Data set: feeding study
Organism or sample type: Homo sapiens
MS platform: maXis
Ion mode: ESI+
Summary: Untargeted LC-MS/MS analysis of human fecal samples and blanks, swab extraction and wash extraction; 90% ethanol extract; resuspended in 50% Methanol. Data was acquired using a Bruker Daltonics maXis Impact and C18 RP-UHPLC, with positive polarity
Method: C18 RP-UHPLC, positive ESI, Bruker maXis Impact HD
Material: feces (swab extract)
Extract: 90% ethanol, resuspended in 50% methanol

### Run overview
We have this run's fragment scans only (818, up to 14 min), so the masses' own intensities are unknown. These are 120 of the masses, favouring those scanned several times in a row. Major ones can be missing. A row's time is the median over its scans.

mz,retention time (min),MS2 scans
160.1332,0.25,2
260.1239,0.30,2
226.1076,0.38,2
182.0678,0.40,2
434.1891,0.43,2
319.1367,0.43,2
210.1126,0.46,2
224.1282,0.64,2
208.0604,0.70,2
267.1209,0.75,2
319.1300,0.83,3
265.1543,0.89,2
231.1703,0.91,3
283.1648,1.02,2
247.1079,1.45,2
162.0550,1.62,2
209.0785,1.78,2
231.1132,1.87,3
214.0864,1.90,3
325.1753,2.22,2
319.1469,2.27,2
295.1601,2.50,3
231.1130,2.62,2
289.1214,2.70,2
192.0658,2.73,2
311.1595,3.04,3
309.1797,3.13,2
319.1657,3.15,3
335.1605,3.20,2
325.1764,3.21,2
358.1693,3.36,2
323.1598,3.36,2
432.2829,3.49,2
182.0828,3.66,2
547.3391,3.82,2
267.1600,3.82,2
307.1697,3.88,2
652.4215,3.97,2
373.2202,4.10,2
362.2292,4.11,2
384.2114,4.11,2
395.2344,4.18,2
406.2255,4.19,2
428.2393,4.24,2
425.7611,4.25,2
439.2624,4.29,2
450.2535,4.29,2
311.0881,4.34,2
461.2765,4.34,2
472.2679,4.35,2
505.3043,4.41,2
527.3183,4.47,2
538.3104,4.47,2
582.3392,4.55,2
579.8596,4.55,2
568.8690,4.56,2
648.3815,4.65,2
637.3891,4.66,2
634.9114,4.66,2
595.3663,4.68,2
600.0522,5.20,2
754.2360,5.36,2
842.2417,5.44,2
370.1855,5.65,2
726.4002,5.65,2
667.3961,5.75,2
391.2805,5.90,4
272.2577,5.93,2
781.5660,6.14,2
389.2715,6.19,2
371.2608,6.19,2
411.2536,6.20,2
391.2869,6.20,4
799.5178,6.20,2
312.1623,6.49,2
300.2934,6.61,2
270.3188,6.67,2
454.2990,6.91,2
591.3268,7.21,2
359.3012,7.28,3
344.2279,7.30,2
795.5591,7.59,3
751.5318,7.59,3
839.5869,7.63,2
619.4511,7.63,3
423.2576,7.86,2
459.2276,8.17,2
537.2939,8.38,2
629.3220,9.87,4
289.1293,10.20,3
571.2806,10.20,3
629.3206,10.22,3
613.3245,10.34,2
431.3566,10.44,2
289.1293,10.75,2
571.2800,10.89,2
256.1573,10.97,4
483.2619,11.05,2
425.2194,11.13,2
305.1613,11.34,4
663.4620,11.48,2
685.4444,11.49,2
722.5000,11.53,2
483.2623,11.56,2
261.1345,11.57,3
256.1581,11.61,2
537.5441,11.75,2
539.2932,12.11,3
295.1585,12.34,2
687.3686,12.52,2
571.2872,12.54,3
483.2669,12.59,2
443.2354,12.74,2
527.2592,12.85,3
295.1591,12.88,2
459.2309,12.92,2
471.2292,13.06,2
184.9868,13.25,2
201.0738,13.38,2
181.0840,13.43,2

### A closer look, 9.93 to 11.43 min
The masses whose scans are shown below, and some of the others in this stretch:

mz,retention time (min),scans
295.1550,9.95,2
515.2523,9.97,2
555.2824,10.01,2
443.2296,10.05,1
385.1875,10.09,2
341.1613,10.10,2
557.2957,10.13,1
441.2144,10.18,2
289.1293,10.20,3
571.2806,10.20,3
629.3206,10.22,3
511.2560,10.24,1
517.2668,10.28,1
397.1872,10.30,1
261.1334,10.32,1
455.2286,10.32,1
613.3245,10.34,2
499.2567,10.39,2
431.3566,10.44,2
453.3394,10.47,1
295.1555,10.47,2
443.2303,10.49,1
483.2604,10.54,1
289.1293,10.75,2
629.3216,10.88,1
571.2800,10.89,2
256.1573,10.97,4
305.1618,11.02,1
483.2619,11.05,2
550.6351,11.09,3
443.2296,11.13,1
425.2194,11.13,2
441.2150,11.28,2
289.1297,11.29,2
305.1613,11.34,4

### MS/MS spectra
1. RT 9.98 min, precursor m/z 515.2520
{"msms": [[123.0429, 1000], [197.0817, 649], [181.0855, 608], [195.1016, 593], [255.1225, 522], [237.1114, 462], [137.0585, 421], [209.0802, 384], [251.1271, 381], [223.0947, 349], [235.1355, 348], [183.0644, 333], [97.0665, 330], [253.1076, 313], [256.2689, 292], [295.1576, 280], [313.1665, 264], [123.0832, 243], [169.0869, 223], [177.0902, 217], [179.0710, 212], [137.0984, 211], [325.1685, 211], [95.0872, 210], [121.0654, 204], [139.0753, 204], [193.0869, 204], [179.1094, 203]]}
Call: No formula scored well. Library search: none.

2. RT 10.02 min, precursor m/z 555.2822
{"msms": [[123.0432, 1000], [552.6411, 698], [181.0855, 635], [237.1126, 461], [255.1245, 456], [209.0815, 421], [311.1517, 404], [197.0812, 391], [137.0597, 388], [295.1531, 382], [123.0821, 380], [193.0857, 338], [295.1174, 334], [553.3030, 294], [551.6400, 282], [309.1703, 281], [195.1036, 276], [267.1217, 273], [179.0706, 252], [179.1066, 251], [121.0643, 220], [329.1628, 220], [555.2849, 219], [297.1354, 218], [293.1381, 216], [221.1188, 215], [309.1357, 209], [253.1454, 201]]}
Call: By mass alone: 123.0821 C8H11O+. No formula scored well. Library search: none.

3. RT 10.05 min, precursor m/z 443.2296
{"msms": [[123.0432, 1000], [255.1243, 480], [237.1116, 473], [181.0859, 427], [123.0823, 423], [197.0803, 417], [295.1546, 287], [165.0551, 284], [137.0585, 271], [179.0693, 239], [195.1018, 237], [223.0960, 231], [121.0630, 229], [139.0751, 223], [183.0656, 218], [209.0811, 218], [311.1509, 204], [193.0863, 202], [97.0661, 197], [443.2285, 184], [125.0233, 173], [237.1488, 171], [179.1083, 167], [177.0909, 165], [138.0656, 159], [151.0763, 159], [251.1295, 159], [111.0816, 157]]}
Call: Tentative composition C20H36NaO9+. A better scan would help confirm this.

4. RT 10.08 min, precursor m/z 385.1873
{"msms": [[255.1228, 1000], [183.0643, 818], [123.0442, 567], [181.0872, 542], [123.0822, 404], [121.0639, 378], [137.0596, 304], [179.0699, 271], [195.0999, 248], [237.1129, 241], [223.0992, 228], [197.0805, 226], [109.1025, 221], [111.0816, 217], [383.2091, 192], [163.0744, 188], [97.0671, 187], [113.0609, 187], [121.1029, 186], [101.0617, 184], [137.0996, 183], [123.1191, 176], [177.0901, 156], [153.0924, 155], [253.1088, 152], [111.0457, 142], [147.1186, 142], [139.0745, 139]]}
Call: By mass alone: 113.0609 C6H9O2+, 111.0816 C7H11O+, 109.1025 C8H13+. No formula scored well. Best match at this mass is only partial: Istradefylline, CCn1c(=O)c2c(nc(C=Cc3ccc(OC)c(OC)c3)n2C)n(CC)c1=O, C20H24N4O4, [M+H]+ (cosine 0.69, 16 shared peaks).

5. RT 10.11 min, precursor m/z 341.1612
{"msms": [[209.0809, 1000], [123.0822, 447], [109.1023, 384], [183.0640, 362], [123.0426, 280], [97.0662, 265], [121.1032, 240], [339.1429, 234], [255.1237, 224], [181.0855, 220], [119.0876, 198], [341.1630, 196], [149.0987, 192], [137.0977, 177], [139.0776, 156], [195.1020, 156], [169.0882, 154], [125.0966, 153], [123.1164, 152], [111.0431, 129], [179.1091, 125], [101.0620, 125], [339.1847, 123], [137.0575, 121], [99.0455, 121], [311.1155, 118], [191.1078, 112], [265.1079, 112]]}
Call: Precursor loses C6H10O4 to 195.1020, C6H10O5 to 179.1091. Tentative composition C17H25O7+. A better scan would help confirm this.

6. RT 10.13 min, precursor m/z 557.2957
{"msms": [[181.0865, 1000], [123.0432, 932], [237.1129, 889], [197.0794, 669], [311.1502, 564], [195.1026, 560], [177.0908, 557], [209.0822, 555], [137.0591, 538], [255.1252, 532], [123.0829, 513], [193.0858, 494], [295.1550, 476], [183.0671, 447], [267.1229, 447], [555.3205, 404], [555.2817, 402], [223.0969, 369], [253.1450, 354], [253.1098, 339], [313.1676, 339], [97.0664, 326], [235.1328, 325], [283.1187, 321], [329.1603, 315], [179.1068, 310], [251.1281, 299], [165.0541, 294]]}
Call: By mass alone: 97.0664 C6H9O+. No formula scored well. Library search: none.

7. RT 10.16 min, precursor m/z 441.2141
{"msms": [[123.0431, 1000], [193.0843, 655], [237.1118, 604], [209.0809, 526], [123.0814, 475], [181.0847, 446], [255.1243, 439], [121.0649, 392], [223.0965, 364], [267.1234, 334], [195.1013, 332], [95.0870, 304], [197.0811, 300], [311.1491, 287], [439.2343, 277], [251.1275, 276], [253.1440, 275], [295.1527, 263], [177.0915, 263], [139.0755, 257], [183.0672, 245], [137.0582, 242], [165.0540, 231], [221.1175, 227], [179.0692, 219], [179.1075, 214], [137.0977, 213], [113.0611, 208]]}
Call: By mass alone: 137.0977 C9H13O+, 113.0611 C6H9O2+, 95.0870 C7H11+. Candidate ion formulas, none certain: C23H29N4O5+ 0.11. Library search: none.

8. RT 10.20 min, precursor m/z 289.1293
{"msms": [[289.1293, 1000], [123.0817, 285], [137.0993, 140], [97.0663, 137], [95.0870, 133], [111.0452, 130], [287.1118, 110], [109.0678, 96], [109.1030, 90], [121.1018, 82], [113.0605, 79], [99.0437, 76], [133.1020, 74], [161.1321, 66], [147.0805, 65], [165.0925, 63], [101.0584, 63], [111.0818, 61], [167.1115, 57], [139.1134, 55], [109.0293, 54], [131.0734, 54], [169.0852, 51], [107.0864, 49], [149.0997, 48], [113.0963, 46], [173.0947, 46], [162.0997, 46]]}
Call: Precursor loses C6H8O6 to 113.0963. By mass alone: 123.0817 C8H11O+, 121.1018 C9H13+, 111.0452 C6H7O2+, 97.0663 C6H9O+, 95.0870 C7H11+. No formula scored well. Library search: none.

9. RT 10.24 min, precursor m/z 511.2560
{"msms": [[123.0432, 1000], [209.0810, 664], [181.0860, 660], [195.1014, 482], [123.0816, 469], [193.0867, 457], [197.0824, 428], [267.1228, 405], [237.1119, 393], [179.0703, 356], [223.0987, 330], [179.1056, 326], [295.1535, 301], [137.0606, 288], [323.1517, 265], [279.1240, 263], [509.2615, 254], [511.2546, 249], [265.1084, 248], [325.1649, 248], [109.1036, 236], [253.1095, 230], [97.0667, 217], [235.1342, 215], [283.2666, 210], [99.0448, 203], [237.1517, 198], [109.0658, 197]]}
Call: By mass alone: 123.0816 C8H11O+. Candidate ion formulas, none certain: C26H39O10+ 0.12. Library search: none.

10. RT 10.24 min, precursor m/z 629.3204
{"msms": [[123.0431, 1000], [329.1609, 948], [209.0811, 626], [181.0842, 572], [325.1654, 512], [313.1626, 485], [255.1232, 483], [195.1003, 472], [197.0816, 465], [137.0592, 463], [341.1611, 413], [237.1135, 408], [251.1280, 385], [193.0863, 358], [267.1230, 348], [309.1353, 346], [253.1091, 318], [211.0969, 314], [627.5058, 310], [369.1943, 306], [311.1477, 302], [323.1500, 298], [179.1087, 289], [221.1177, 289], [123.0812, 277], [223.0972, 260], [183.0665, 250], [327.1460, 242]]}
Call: Candidate ion formulas, none certain: C31H49O13+ 0.12. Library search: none.

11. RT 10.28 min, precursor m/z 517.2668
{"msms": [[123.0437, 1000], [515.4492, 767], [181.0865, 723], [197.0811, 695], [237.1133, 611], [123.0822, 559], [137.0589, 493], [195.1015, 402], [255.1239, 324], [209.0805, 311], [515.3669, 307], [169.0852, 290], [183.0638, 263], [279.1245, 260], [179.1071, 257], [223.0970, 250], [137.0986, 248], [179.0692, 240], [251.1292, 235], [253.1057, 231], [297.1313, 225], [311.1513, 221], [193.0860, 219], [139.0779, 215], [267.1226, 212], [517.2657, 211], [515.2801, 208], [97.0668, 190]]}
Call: No formula scored well. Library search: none.

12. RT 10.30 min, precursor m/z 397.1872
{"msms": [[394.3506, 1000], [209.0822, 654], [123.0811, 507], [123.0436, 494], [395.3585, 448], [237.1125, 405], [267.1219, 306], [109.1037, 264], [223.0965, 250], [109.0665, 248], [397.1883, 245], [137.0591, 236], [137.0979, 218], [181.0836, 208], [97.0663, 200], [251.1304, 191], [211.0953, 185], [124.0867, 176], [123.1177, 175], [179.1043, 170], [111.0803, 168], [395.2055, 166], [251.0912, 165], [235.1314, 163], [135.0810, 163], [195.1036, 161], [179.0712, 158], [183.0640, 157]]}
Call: Precursor loses C6H10O4 to 251.1304. Tentative composition C18H30NaO8+. A better scan would help confirm this.

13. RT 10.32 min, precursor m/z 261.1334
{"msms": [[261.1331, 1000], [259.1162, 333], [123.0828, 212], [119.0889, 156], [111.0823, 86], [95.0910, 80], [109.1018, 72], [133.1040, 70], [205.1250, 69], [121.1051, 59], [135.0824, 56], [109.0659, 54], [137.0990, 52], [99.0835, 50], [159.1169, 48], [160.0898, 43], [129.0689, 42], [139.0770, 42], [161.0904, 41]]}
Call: By mass alone: 139.0770 C8H11O2+, 109.1018 C8H13+, 109.0659 C7H9O+. No formula scored well. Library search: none.

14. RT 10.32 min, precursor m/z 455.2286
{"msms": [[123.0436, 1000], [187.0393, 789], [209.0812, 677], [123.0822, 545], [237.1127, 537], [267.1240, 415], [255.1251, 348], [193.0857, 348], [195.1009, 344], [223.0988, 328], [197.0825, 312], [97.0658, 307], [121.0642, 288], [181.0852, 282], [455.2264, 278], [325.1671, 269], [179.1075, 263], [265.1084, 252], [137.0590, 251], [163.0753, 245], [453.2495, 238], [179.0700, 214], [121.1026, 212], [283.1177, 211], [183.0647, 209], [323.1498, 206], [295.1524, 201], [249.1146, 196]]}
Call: Ion C21H36NaO9+, likely [M+Na]+ of C21H36O9; structure open. A better scan would help confirm this.

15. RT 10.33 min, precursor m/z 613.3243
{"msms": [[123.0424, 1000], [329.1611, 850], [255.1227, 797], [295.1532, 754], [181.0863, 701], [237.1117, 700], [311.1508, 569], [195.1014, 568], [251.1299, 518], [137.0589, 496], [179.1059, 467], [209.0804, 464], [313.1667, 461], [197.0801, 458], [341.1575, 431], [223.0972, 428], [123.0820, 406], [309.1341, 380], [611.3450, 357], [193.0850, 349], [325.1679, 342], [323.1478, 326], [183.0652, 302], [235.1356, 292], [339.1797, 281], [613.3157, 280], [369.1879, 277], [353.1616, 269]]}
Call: By mass alone: 123.0820 C8H11O+. No formula scored well. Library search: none.

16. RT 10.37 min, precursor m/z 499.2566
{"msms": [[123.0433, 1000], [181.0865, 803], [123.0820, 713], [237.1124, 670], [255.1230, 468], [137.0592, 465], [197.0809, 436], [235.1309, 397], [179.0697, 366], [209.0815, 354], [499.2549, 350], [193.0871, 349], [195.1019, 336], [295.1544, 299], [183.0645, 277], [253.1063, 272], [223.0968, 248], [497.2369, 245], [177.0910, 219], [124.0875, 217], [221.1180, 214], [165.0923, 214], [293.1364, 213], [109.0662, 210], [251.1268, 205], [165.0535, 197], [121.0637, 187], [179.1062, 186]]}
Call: Fragments: 237.1124 C13H17O4+, 235.1309 C12H20NaO3+, 197.0809 C10H13O4+, 181.0865 C10H13O3+, 137.0592 C8H9O2+, 123.0820 C8H11O+. Tentative composition C23H40NaO10+.

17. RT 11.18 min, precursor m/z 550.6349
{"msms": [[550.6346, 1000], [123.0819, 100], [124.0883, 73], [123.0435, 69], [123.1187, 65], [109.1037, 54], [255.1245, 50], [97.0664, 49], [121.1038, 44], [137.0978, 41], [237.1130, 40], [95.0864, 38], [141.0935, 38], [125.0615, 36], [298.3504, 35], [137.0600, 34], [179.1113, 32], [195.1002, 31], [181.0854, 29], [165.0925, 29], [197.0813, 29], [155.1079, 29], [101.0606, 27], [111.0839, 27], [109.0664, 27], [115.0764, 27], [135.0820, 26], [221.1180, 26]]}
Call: By mass alone: 155.1079 C9H15O2+, 123.0819 C8H11O+, 109.0664 C7H9O+, 97.0664 C6H9O+, 95.0864 C7H11+. No formula scored well. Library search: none.

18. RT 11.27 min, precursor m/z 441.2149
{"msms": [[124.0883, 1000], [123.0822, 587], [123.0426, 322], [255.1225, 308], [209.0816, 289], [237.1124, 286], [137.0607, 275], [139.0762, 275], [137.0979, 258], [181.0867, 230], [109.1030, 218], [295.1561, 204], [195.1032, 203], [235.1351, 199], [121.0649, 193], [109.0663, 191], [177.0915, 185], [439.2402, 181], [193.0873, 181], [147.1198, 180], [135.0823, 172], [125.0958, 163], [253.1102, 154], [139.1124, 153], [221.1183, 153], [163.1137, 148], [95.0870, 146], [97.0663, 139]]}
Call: Precursor loses C6H10O4 to 295.1561. By mass alone: 109.0663 C7H9O+, 97.0663 C6H9O+, 95.0870 C7H11+. No formula scored well. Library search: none.

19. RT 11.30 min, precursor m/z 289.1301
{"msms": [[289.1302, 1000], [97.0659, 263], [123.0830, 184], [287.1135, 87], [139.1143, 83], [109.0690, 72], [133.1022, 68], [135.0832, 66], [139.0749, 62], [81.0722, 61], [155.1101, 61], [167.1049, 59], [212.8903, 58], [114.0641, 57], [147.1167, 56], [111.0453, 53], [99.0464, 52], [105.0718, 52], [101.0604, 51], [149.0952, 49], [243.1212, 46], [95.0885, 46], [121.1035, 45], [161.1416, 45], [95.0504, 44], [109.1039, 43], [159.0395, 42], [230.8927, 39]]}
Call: By mass alone: 133.1022 C10H13+, 111.0453 C6H7O2+, 97.0659 C6H9O+, 95.0504 C6H7O+. No formula scored well. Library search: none.

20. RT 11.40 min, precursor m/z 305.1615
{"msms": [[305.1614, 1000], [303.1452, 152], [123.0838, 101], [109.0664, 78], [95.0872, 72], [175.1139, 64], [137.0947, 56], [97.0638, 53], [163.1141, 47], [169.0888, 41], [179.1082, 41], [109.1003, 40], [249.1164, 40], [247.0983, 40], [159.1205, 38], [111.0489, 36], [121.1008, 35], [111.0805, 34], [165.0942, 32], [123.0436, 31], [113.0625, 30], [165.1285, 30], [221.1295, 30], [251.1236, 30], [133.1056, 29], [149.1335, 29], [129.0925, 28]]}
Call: By mass alone: 149.1335 C11H17+, 129.0925 C7H13O2+, 109.0664 C7H9O+. No formula scored well. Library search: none.

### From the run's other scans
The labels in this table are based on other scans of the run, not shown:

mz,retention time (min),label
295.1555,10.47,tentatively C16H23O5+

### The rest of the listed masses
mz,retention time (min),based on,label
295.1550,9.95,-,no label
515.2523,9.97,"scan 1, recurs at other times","no label (perhaps background, or a peak's tail)"
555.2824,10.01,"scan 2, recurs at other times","no label (perhaps background, or a peak's tail)"
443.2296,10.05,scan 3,tentatively C20H36NaO9+
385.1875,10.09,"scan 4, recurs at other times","no label (perhaps background, or a peak's tail)"
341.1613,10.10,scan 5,tentatively C17H25O7+
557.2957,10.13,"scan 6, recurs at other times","no label (perhaps background, or a peak's tail)"
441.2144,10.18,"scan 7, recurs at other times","no label (perhaps background, or a peak's tail)"
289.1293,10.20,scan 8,no label
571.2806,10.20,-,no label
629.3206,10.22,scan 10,no label
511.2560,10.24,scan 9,no label
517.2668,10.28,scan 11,no label
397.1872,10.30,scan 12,tentatively C18H30NaO8+
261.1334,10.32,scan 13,no label
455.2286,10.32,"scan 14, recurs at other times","probably C21H36O9 [M+Na]+ (perhaps background, or a peak's tail)"
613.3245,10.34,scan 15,no label
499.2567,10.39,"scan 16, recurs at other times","tentatively C23H40NaO10+ (perhaps background, or a peak's tail)"
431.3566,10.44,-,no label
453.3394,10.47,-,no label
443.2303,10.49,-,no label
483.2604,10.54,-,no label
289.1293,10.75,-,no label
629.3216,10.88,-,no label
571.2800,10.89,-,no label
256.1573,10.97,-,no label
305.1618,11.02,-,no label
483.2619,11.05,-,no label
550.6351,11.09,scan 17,no label
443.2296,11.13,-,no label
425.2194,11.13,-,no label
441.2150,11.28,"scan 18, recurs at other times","no label (perhaps background, or a peak's tail)"
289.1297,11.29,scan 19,no label
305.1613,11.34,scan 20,no label